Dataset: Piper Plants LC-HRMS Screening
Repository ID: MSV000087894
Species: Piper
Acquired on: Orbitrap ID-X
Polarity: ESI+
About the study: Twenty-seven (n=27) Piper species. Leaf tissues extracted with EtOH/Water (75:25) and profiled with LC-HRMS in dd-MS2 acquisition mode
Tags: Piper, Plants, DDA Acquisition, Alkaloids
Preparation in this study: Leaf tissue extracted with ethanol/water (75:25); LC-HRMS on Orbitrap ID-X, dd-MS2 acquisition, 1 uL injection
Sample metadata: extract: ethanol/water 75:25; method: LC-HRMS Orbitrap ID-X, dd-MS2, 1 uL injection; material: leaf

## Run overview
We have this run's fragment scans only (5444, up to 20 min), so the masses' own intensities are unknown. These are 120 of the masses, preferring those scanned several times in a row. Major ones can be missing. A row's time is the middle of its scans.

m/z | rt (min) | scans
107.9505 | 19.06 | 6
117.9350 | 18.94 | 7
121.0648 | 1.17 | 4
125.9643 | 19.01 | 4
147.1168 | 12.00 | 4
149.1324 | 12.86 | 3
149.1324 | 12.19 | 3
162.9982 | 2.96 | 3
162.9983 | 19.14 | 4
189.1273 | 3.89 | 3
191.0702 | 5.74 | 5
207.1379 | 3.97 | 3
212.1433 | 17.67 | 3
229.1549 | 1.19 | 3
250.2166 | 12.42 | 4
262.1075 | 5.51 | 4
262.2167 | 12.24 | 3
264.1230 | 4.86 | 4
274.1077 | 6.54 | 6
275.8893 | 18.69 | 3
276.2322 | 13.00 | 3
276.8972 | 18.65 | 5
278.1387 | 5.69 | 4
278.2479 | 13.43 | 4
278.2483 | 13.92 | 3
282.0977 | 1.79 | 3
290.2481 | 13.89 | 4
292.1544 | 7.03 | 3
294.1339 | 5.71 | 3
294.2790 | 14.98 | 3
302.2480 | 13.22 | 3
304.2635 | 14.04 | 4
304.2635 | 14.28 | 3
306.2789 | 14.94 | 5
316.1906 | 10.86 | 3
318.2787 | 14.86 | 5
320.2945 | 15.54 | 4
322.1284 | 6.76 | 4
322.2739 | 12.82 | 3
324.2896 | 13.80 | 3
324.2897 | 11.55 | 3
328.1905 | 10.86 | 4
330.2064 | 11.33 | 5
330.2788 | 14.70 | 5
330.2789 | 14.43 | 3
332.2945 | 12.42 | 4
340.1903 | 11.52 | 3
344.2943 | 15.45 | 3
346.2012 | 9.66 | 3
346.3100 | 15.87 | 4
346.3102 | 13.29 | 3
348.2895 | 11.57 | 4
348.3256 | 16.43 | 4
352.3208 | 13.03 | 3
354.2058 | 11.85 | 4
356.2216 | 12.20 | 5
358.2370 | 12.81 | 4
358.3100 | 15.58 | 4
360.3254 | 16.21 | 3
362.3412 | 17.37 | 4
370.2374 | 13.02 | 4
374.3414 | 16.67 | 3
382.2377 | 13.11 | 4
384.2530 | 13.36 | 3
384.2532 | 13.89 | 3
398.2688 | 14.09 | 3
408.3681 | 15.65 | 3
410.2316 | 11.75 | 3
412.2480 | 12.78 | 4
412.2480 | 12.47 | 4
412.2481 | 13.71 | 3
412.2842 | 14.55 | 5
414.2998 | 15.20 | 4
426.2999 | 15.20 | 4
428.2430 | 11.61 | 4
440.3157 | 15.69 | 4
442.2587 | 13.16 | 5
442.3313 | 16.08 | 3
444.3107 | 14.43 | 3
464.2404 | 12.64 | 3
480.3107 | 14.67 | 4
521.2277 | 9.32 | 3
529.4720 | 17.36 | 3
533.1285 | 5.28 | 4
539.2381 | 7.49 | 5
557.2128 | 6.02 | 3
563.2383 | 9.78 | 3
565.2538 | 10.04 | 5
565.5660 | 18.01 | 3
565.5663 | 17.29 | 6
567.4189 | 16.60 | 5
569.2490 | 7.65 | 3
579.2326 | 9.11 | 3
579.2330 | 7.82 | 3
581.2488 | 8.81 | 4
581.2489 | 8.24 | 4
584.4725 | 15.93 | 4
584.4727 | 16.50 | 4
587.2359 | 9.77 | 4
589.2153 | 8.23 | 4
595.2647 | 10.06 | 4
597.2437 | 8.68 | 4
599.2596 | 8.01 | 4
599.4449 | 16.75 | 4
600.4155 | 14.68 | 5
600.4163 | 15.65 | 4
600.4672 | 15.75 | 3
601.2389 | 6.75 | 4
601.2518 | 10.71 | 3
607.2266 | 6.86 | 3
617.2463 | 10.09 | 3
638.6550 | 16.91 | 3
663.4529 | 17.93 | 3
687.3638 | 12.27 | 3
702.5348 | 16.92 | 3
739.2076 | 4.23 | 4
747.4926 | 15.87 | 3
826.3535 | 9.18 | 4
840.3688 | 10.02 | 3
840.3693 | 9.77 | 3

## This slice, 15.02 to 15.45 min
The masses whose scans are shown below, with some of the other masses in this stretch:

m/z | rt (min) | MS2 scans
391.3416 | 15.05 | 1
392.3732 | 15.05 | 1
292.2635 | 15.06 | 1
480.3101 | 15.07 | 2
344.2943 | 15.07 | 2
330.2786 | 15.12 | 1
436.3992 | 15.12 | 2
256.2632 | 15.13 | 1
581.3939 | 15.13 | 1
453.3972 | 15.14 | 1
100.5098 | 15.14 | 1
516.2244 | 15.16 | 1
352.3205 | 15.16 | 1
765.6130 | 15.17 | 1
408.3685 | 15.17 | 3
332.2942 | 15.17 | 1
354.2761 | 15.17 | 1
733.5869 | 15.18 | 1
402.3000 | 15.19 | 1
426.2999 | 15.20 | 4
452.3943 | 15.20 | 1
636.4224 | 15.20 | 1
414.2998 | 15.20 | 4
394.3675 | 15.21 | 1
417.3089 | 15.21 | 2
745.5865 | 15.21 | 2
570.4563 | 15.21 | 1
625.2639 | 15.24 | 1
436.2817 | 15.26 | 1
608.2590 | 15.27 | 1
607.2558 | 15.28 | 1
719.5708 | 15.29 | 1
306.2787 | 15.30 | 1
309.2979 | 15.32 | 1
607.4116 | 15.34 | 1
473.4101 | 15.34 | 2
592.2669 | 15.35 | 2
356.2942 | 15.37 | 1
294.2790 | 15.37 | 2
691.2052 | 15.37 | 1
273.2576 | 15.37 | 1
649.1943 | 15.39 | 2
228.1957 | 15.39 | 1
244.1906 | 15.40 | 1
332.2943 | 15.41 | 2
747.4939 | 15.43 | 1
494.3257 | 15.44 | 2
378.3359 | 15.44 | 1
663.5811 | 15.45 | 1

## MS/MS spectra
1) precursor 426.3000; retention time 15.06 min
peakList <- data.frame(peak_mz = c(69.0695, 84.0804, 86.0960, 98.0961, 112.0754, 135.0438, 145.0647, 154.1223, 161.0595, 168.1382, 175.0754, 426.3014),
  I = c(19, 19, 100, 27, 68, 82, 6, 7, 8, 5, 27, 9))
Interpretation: C27H40NO3+; most likely C27H39NO3 as [M+H]+. No structure assigned. Likely class: Benzodioxoles.
Fragment ions:
  m/z 69.0695 C5H9+
  m/z 84.0804 C5H10N+
  m/z 86.0960 C5H12N+
  m/z 98.0961 C6H12N+
  m/z 112.0754 C6H10NO+
  m/z 135.0438 C8H7O2+
  m/z 145.0647 C10H9O+
  m/z 154.1223 C9H16NO+
  m/z 161.0595 C10H9O2+
  m/z 168.1382 C10H18NO+
  m/z 175.0754 C11H11O2+
  m/z 426.3014 C27H40NO3+ (precursor)
Ranked candidates for C27H39NO3 [M+H]+:
  O=C(C=CCCCCCCCCCCC=Cc1ccc2c(c1)OCO2)N1CCCCC1 (in silico) (0.17)
  none of these (0.83)

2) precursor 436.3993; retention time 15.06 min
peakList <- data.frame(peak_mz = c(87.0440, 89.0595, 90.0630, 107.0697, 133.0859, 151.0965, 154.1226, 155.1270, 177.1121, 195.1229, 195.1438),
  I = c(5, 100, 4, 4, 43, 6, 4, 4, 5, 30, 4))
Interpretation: C24H54NO5+; most likely C24H50O5 as [M+NH4]+. No structure assigned. Likely class: Organooxygen compounds.
Fragment ions:
  m/z 87.0440 C4H7O2+
  m/z 107.0697 C4H11O3+
  m/z 151.0965 C6H15O4+
  m/z 154.1226 C9H16NO+
  m/z 195.1229 C8H19O5+
Ranked candidates for C24H50O5 [M+NH4]+:
  2-[2-[2-(2-hexadecoxyethoxy)ethoxy]ethoxy]ethanol, CCCCCCCCCCCCCCCCOCCOCCOCCOCCO (0.51)
  none of these (0.49)

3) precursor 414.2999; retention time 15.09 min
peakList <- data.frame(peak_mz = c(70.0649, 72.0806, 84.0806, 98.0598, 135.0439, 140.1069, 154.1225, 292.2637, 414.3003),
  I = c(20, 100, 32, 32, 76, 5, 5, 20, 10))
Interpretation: Composition C26H40NO3+; not identified further. Likely class: Benzodioxoles.
Fragment ions:
  m/z 70.0649 C4H8N+
  m/z 72.0806 C4H10N+
  m/z 84.0806 C5H10N+
  m/z 98.0598 C5H8NO+
  m/z 135.0439 C8H7O2+
  m/z 140.1069 C8H14NO+
  m/z 154.1225 C9H16NO+
  m/z 292.2637 C19H34NO+
  m/z 414.3003 C26H40NO3+ (precursor)

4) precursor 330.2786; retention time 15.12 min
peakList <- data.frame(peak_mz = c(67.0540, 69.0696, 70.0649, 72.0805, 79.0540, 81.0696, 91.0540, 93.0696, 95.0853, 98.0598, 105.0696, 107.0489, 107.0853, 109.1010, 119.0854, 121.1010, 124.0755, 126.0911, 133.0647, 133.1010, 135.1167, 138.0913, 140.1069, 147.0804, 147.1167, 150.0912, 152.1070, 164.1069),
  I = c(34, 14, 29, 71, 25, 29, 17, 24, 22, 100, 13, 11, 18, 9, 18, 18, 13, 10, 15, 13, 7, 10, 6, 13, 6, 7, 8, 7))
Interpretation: Tentatively the lipid FA 18:4 amide of pyrrolidine (C22H35NO, [M+H]+).
Fragment ions:
  m/z 67.0540 C5H7+
  m/z 69.0696 C5H9+
  m/z 70.0649 C4H8N+
  m/z 72.0805 C4H10N+
  m/z 79.0540 C6H7+
  m/z 81.0696 C6H9+
  m/z 91.0540 C7H7+
  m/z 93.0696 C7H9+
  m/z 95.0853 C7H11+
  m/z 98.0598 C5H8NO+
  m/z 105.0696 C8H9+
  m/z 107.0489 C7H7O+
  m/z 107.0853 C8H11+
  m/z 109.1010 C8H13+
  m/z 119.0854 C9H11+
  m/z 121.1010 C9H13+
  m/z 124.0755 C7H10NO+
  m/z 126.0911 C7H12NO+
  m/z 133.0647 C9H9O+
  m/z 133.1010 C10H13+
  m/z 135.1167 C10H15+
  m/z 138.0913 C8H12NO+
  m/z 140.1069 C8H14NO+
  m/z 147.0804 C10H11O+
  m/z 147.1167 C11H15+
  m/z 150.0912 C9H12NO+
  m/z 152.1070 C9H14NO+
  m/z 164.1069 C10H14NO+

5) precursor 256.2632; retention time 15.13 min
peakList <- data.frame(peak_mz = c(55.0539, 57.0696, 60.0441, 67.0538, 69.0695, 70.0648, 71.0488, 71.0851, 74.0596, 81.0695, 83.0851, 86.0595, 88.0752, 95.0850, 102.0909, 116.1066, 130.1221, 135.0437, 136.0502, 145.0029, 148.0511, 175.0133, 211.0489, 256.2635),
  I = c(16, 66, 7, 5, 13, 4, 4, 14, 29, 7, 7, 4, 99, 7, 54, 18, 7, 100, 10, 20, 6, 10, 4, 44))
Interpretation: Likely Palmitamide, CCCCCCCCCCCCCCCC(N)=O or a close isomer (C16H33NO, [M+H]+). Likely class: Fatty Acyls.
Fragment ions:
  m/z 55.0539 C4H7+
  m/z 57.0696 C4H9+
  m/z 60.0441 C2H6NO+
  m/z 67.0538 C5H7+
  m/z 69.0695 C5H9+
  m/z 70.0648 C4H8N+
  m/z 71.0488 C4H7O+
  m/z 71.0851 C5H11+
  m/z 74.0596 C3H8NO+
  m/z 81.0695 C6H9+
  m/z 83.0851 C6H11+
  m/z 86.0595 C4H8NO+
  m/z 88.0752 C4H10NO+
  m/z 95.0850 C7H11+
  m/z 102.0909 C5H12NO+
  m/z 116.1066 C6H14NO+
  m/z 130.1221 C7H16NO+
  m/z 256.2635 C16H34NO+ (precursor)

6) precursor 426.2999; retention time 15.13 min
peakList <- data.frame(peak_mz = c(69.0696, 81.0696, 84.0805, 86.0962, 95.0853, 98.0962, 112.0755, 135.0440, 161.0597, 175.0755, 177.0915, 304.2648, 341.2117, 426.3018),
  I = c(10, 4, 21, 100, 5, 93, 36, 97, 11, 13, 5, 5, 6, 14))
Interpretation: C27H40NO3+; most likely C27H39NO3 as [M+H]+. No structure assigned. Likely class: Benzodioxoles.
Fragment ions:
  m/z 69.0696 C5H9+
  m/z 81.0696 C6H9+
  m/z 84.0805 C5H10N+
  m/z 86.0962 C5H12N+
  m/z 95.0853 C7H11+
  m/z 98.0962 C6H12N+
  m/z 112.0755 C6H10NO+
  m/z 135.0440 C8H7O2+
  m/z 161.0597 C10H9O2+
  m/z 175.0755 C11H11O2+
  m/z 177.0915 C11H13O2+
  m/z 341.2117 C22H29O3+
  m/z 426.3018 C27H40NO3+ (precursor)
Ranked candidates for C27H39NO3 [M+H]+:
  O=C(C=CCCCCCCCCCCC=Cc1ccc2c(c1)OCO2)N1CCCCC1 (in silico) (0.17)
  none of these (0.83)

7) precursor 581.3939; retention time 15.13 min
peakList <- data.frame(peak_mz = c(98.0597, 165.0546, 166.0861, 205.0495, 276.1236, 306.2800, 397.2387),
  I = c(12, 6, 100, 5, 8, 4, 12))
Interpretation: C35H53N2O5+; most likely C35H52N2O5 as [M+H]+. No structure assigned. This scan alone may not settle the call.
Fragment ions:
  m/z 98.0597 C5H8NO+
  m/z 165.0546 C9H9O3+
  m/z 166.0861 C9H12NO2+
  m/z 205.0495 C11H9O4+

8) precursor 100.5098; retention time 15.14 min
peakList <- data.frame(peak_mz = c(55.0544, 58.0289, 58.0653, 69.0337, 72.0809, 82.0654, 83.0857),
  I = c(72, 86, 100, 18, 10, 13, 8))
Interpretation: Not annotated.

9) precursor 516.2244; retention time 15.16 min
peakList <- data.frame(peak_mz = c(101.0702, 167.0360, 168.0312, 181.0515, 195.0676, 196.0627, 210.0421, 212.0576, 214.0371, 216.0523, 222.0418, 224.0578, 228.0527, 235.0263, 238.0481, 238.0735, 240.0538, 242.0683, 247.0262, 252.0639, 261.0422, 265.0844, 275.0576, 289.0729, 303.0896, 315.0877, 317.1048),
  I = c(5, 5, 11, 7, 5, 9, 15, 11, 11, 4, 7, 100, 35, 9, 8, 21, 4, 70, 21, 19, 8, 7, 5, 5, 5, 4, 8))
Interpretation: Fragments with one fitting formula: 101.0702 C4H9N2O+. Candidate ion formulas, none certain: C28H30N5O5+ 0.09.

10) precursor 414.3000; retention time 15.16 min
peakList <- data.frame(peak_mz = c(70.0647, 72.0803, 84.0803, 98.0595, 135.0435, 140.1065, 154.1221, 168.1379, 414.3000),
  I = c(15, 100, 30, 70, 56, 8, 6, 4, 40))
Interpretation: Composition C26H40NO3+; not identified further. Likely class: Benzodioxoles.
Fragment ions:
  m/z 70.0647 C4H8N+
  m/z 72.0803 C4H10N+
  m/z 84.0803 C5H10N+
  m/z 98.0595 C5H8NO+
  m/z 135.0435 C8H7O2+
  m/z 140.1065 C8H14NO+
  m/z 154.1221 C9H16NO+
  m/z 168.1379 C10H18NO+
  m/z 414.3000 C26H40NO3+ (precursor)

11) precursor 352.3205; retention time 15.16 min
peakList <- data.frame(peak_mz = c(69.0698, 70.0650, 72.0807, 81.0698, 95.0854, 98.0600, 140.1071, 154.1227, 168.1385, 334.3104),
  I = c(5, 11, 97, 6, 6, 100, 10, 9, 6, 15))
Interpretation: Composition C22H42NO2+; not identified further.
Fragment ions:
  m/z 69.0698 C5H9+
  m/z 70.0650 C4H8N+
  m/z 72.0807 C4H10N+
  m/z 81.0698 C6H9+
  m/z 95.0854 C7H11+
  m/z 98.0600 C5H8NO+
  m/z 140.1071 C8H14NO+
  m/z 154.1227 C9H16NO+
  m/z 168.1385 C10H18NO+
  m/z 334.3104 C22H40NO+

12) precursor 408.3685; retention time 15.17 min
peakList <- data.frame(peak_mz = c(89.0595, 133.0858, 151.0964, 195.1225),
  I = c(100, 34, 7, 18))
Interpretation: Tentatively 2-[2-[2-(2-tetradecoxyethoxy)ethoxy]ethoxy]ethanol, CCCCCCCCCCCCCCOCCOCCOCCOCCO or a related isomer (C22H46O5, [M+NH4]+). Likely class: Organooxygen compounds.
Fragment ions:
  m/z 151.0964 C6H15O4+
  m/z 195.1225 C8H19O5+

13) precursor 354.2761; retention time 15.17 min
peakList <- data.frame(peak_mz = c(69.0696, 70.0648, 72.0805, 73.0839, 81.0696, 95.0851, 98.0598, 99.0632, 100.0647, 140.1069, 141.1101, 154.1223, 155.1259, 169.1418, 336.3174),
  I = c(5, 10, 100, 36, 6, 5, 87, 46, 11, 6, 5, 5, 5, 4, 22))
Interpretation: Tentatively the lipid FA 18:3 amide of pyrrolidine (C22H37NO, [M+Na]+). Another ion of the same compound would help confirm this.
Fragment ions:
  m/z 69.0696 C5H9+
  m/z 70.0648 C4H8N+
  m/z 72.0805 C4H10N+
  m/z 81.0696 C6H9+
  m/z 95.0851 C7H11+
  m/z 98.0598 C5H8NO+
  m/z 140.1069 C8H14NO+
  m/z 154.1223 C9H16NO+

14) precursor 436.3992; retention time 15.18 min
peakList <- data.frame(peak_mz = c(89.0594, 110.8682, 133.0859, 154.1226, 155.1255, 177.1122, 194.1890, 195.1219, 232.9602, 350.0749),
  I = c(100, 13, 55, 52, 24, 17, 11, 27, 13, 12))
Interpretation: Composition C24H54NO5+; not identified further. Likely class: Organooxygen compounds.
Fragment ions:
  m/z 154.1226 C9H16NO+
  m/z 194.1890 C13H24N+
  m/z 195.1219 C8H19O5+

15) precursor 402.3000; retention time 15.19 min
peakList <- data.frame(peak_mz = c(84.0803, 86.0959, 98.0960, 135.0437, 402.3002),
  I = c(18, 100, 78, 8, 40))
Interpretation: C25H40NO3+; most likely C25H39NO3 as [M+H]+. No structure assigned. Likely class: Benzodioxoles.
Fragment ions:
  m/z 84.0803 C5H10N+
  m/z 86.0959 C5H12N+
  m/z 98.0960 C6H12N+
  m/z 135.0437 C8H7O2+
  m/z 402.3002 C25H40NO3+ (precursor)
Ranked candidates for C25H39NO3 [M+H]+:
  O=C(CCCCCCCCCCCCc1ccc2c(c1)OCO2)N1CCCCC1 (in silico) (0.15)
  none of these (0.85)

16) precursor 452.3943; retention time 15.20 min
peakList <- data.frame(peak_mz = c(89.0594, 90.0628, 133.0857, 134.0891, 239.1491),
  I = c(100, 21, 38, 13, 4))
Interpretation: Tentatively CCCCCCCCCCCCCCOCCOCCOCCOCCOCCO or a related isomer (C24H50O6, [M+NH4]+). Likely class: Organooxygen compounds.
Fragment ions:
  m/z 239.1491 C10H23O6+

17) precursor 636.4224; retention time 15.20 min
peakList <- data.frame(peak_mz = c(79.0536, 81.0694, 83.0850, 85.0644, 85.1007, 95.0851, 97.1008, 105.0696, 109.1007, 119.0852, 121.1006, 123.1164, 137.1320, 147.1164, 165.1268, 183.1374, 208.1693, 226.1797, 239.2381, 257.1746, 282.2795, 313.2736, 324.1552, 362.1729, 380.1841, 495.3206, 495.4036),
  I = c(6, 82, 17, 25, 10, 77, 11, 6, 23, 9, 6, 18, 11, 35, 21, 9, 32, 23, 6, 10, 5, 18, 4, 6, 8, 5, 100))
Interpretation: Tentatively the lipid PE 27:1;O (C32H62NO9P, [M+H]+).
Fragment ions:
  m/z 79.0536 C6H7+
  m/z 81.0694 C6H9+
  m/z 83.0850 C6H11+
  m/z 85.0644 C5H9O+
  m/z 85.1007 C6H13+
  m/z 95.0851 C7H11+
  m/z 97.1008 C7H13+
  m/z 105.0696 C8H9+
  m/z 109.1007 C8H13+
  m/z 119.0852 C9H11+
  m/z 121.1006 C9H13+
  m/z 123.1164 C9H15+
  m/z 137.1320 C10H17+
  m/z 147.1164 C11H15+
  m/z 165.1268 C11H17O+
  m/z 183.1374 C11H19O2+
  m/z 208.1693 C13H22NO+
  m/z 226.1797 C13H24NO2+
  m/z 257.1746 C14H25O4+
  m/z 282.2795 C18H36NO+
  m/z 313.2736 C19H37O3+
  m/z 324.1552 C13H27NO6P+
  m/z 362.1729 C16H29NO6P+
  m/z 495.4036 C30H55O5+

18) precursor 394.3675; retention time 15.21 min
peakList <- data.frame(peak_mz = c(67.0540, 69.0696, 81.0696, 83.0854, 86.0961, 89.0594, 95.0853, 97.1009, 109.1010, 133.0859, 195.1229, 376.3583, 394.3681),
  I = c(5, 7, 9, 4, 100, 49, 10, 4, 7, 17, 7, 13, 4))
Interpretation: C25H48NO2+; most likely C25H47NO2 as [M+H]+. No structure assigned.
Fragment ions:
  m/z 67.0540 C5H7+
  m/z 69.0696 C5H9+
  m/z 81.0696 C6H9+
  m/z 83.0854 C6H11+
  m/z 86.0961 C5H12N+
  m/z 95.0853 C7H11+
  m/z 97.1009 C7H13+
  m/z 109.1010 C8H13+
  m/z 394.3681 C25H48NO2+ (precursor)

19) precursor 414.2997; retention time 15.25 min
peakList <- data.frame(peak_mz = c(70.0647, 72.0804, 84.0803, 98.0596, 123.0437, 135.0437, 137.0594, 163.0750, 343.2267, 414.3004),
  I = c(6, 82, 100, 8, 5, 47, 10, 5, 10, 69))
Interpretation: Composition C26H40NO3+; not identified further. Likely class: Benzodioxoles.
Fragment ions:
  m/z 70.0647 C4H8N+
  m/z 72.0804 C4H10N+
  m/z 84.0803 C5H10N+
  m/z 98.0596 C5H8NO+
  m/z 123.0437 C7H7O2+
  m/z 135.0437 C8H7O2+
  m/z 137.0594 C8H9O2+
  m/z 163.0750 C10H11O2+
  m/z 343.2267 C22H31O3+
  m/z 414.3004 C26H40NO3+ (precursor)

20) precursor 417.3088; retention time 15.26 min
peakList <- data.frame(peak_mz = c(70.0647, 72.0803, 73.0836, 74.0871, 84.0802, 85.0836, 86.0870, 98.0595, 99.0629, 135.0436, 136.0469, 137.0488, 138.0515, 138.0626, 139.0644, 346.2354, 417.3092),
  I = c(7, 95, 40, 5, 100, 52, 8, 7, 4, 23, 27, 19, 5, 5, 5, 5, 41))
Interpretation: Fragments with one fitting formula: 98.0595 C5H8NO+, 84.0802 C5H10N+, 72.0803 C4H10N+, 70.0647 C4H8N+. Possible markers: 84.0802 (lysine or pipecolate immonium).

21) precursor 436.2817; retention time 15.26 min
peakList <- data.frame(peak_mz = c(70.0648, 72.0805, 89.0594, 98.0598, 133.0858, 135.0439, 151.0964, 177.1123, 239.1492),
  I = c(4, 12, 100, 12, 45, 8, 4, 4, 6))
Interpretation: Tentatively O=C(CCCCCCCCCCCCC=Cc1ccc2c(c1)OCO2)N1CCCC1 or a related isomer (C26H39NO3, [M+Na]+). Likely class: Benzodioxoles. Another ion of the same compound would help confirm this.
Fragment ions:
  m/z 70.0648 C4H8N+
  m/z 72.0805 C4H10N+
  m/z 98.0598 C5H8NO+
  m/z 135.0439 C8H7O2+

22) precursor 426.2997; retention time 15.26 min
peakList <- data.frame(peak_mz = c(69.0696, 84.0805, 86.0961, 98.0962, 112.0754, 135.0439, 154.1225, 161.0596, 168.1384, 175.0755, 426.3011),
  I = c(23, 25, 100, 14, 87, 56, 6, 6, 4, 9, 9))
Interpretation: C27H40NO3+; most likely C27H39NO3 as [M+H]+. No structure assigned. Likely class: Benzodioxoles.
Fragment ions:
  m/z 69.0696 C5H9+
  m/z 84.0805 C5H10N+
  m/z 86.0961 C5H12N+
  m/z 98.0962 C6H12N+
  m/z 112.0754 C6H10NO+
  m/z 135.0439 C8H7O2+
  m/z 154.1225 C9H16NO+
  m/z 161.0596 C10H9O2+
  m/z 168.1384 C10H18NO+
  m/z 175.0755 C11H11O2+
  m/z 426.3011 C27H40NO3+ (precursor)
Ranked candidates for C27H39NO3 [M+H]+:
  O=C(C=CCCCCCCCCCCC=Cc1ccc2c(c1)OCO2)N1CCCCC1 (in silico) (0.17)
  none of these (0.83)

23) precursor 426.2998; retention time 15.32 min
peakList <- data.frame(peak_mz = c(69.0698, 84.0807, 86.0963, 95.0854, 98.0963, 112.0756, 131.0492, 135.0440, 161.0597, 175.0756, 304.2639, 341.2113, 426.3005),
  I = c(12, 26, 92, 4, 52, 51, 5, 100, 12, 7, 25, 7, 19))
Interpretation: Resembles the [M+H]+ spectrum of Pipernonaline (O=C(C=CCCCCC=Cc1ccc2c(c1)OCO2)N1CCCCC1, m/z 342.2064); the precursor differs by +C6H12. Formula C27H39NO3, [M+H]+. Treat the relationship as a lead only.
Fragment ions:
  m/z 69.0698 C5H9+
  m/z 84.0807 C5H10N+
  m/z 86.0963 C5H12N+
  m/z 98.0963 C6H12N+
  m/z 112.0756 C6H10NO+
  m/z 131.0492 C9H7O+
  m/z 135.0440 C8H7O2+
  m/z 161.0597 C10H9O2+
  m/z 175.0756 C11H11O2+
  m/z 304.2639 C20H34NO+
  m/z 341.2113 C22H29O3+
  m/z 426.3005 C27H40NO3+ (precursor)

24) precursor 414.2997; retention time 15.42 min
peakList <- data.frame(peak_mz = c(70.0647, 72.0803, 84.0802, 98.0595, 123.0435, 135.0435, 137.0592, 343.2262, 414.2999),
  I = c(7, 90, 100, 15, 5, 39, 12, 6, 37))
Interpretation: Comes out with scan 21, and the two masses fit one molecule, C26H39NO3, as [M+Na]+ there and [M+H]+ here. So this ion is probably C26H40NO3+.
Fragment ions:
  m/z 70.0647 C4H8N+
  m/z 72.0803 C4H10N+
  m/z 84.0802 C5H10N+
  m/z 98.0595 C5H8NO+
  m/z 123.0435 C7H7O2+
  m/z 135.0435 C8H7O2+
  m/z 137.0592 C8H9O2+
  m/z 343.2262 C22H31O3+
  m/z 414.2999 C26H40NO3+ (precursor)

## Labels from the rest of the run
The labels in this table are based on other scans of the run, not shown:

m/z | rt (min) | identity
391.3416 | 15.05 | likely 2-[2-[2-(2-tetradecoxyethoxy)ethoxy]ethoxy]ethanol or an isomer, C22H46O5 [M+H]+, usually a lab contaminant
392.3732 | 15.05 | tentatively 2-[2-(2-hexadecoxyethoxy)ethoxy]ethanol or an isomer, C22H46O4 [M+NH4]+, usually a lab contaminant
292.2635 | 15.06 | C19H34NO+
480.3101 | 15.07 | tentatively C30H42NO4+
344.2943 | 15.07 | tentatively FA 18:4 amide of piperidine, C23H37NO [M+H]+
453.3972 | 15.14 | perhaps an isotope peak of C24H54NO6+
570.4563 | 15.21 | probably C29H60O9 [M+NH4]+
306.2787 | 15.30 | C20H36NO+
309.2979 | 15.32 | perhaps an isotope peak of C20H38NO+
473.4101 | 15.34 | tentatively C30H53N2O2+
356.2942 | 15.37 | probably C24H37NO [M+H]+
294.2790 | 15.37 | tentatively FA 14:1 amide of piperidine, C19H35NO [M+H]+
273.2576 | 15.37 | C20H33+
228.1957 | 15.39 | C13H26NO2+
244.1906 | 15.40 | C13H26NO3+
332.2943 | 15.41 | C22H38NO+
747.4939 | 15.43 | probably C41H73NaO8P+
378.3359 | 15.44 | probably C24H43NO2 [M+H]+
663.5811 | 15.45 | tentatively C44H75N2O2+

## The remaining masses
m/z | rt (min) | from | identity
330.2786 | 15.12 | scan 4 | tentatively FA 18:4 amide of pyrrolidine, C22H35NO [M+H]+
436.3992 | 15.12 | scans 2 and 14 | probably C24H50O5 [M+NH4]+
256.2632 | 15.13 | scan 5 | likely Palmitamide or an isomer, C16H33NO [M+H]+, usually a lab contaminant
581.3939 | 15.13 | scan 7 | probably C35H52N2O5 [M+H]+
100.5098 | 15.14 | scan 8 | no label
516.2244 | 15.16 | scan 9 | no label
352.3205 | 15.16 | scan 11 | C22H42NO2+
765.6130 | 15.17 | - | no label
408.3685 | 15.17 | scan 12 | tentatively 2-[2-[2-(2-tetradecoxyethoxy)ethoxy]ethoxy]ethanol or an isomer, C22H46O5 [M+NH4]+, usually a lab contaminant
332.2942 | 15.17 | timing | probably [M+H]+ of the molecule that gives 354.2761 (tentatively FA 18:3 amide of pyrrolidine)
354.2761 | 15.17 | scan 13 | tentatively FA 18:3 amide of pyrrolidine, C22H37NO [M+Na]+
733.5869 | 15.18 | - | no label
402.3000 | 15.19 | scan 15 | probably C25H39NO3 [M+H]+
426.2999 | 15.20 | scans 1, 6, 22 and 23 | probably C27H39NO3 [M+H]+
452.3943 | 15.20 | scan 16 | tentatively CCCCCCCCCCCCCCOCCOCCOCCOCCOCCO or an isomer, C24H50O6 [M+NH4]+, usually a lab contaminant
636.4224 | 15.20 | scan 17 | tentatively PE 27:1;O, C32H62NO9P [M+H]+
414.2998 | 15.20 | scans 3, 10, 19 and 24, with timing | probably [M+H]+ of the molecule that gives 436.2817 (tentatively O=C(CCCCCCCCCCCCC=Cc1ccc2c(c1)OCO2)N1CCCC1 or an isomer)
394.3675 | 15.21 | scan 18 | probably C25H47NO2 [M+H]+
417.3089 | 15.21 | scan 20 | no label
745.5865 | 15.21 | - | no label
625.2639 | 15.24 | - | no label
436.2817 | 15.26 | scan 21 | tentatively O=C(CCCCCCCCCCCCC=Cc1ccc2c(c1)OCO2)N1CCCC1 or an isomer, C26H39NO3 [M+Na]+
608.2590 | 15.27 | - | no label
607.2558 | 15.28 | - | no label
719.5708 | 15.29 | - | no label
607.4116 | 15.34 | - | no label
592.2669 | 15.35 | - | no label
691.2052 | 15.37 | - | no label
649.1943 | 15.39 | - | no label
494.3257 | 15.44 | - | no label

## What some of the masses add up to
- At 15.17 min, 2 masses probably come from one molecule, tentatively FA 18:3 amide of pyrrolidine (C22H37NO): 354.2761 [M+Na]+ and 332.2942 [M+H]+.
- At 15.26 min, 2 masses probably come from one molecule, tentatively O=C(CCCCCCCCCCCCC=Cc1ccc2c(c1)OCO2)N1CCCC1 or an isomer (C26H39NO3): 436.2817 [M+Na]+ and 414.2998 [M+H]+.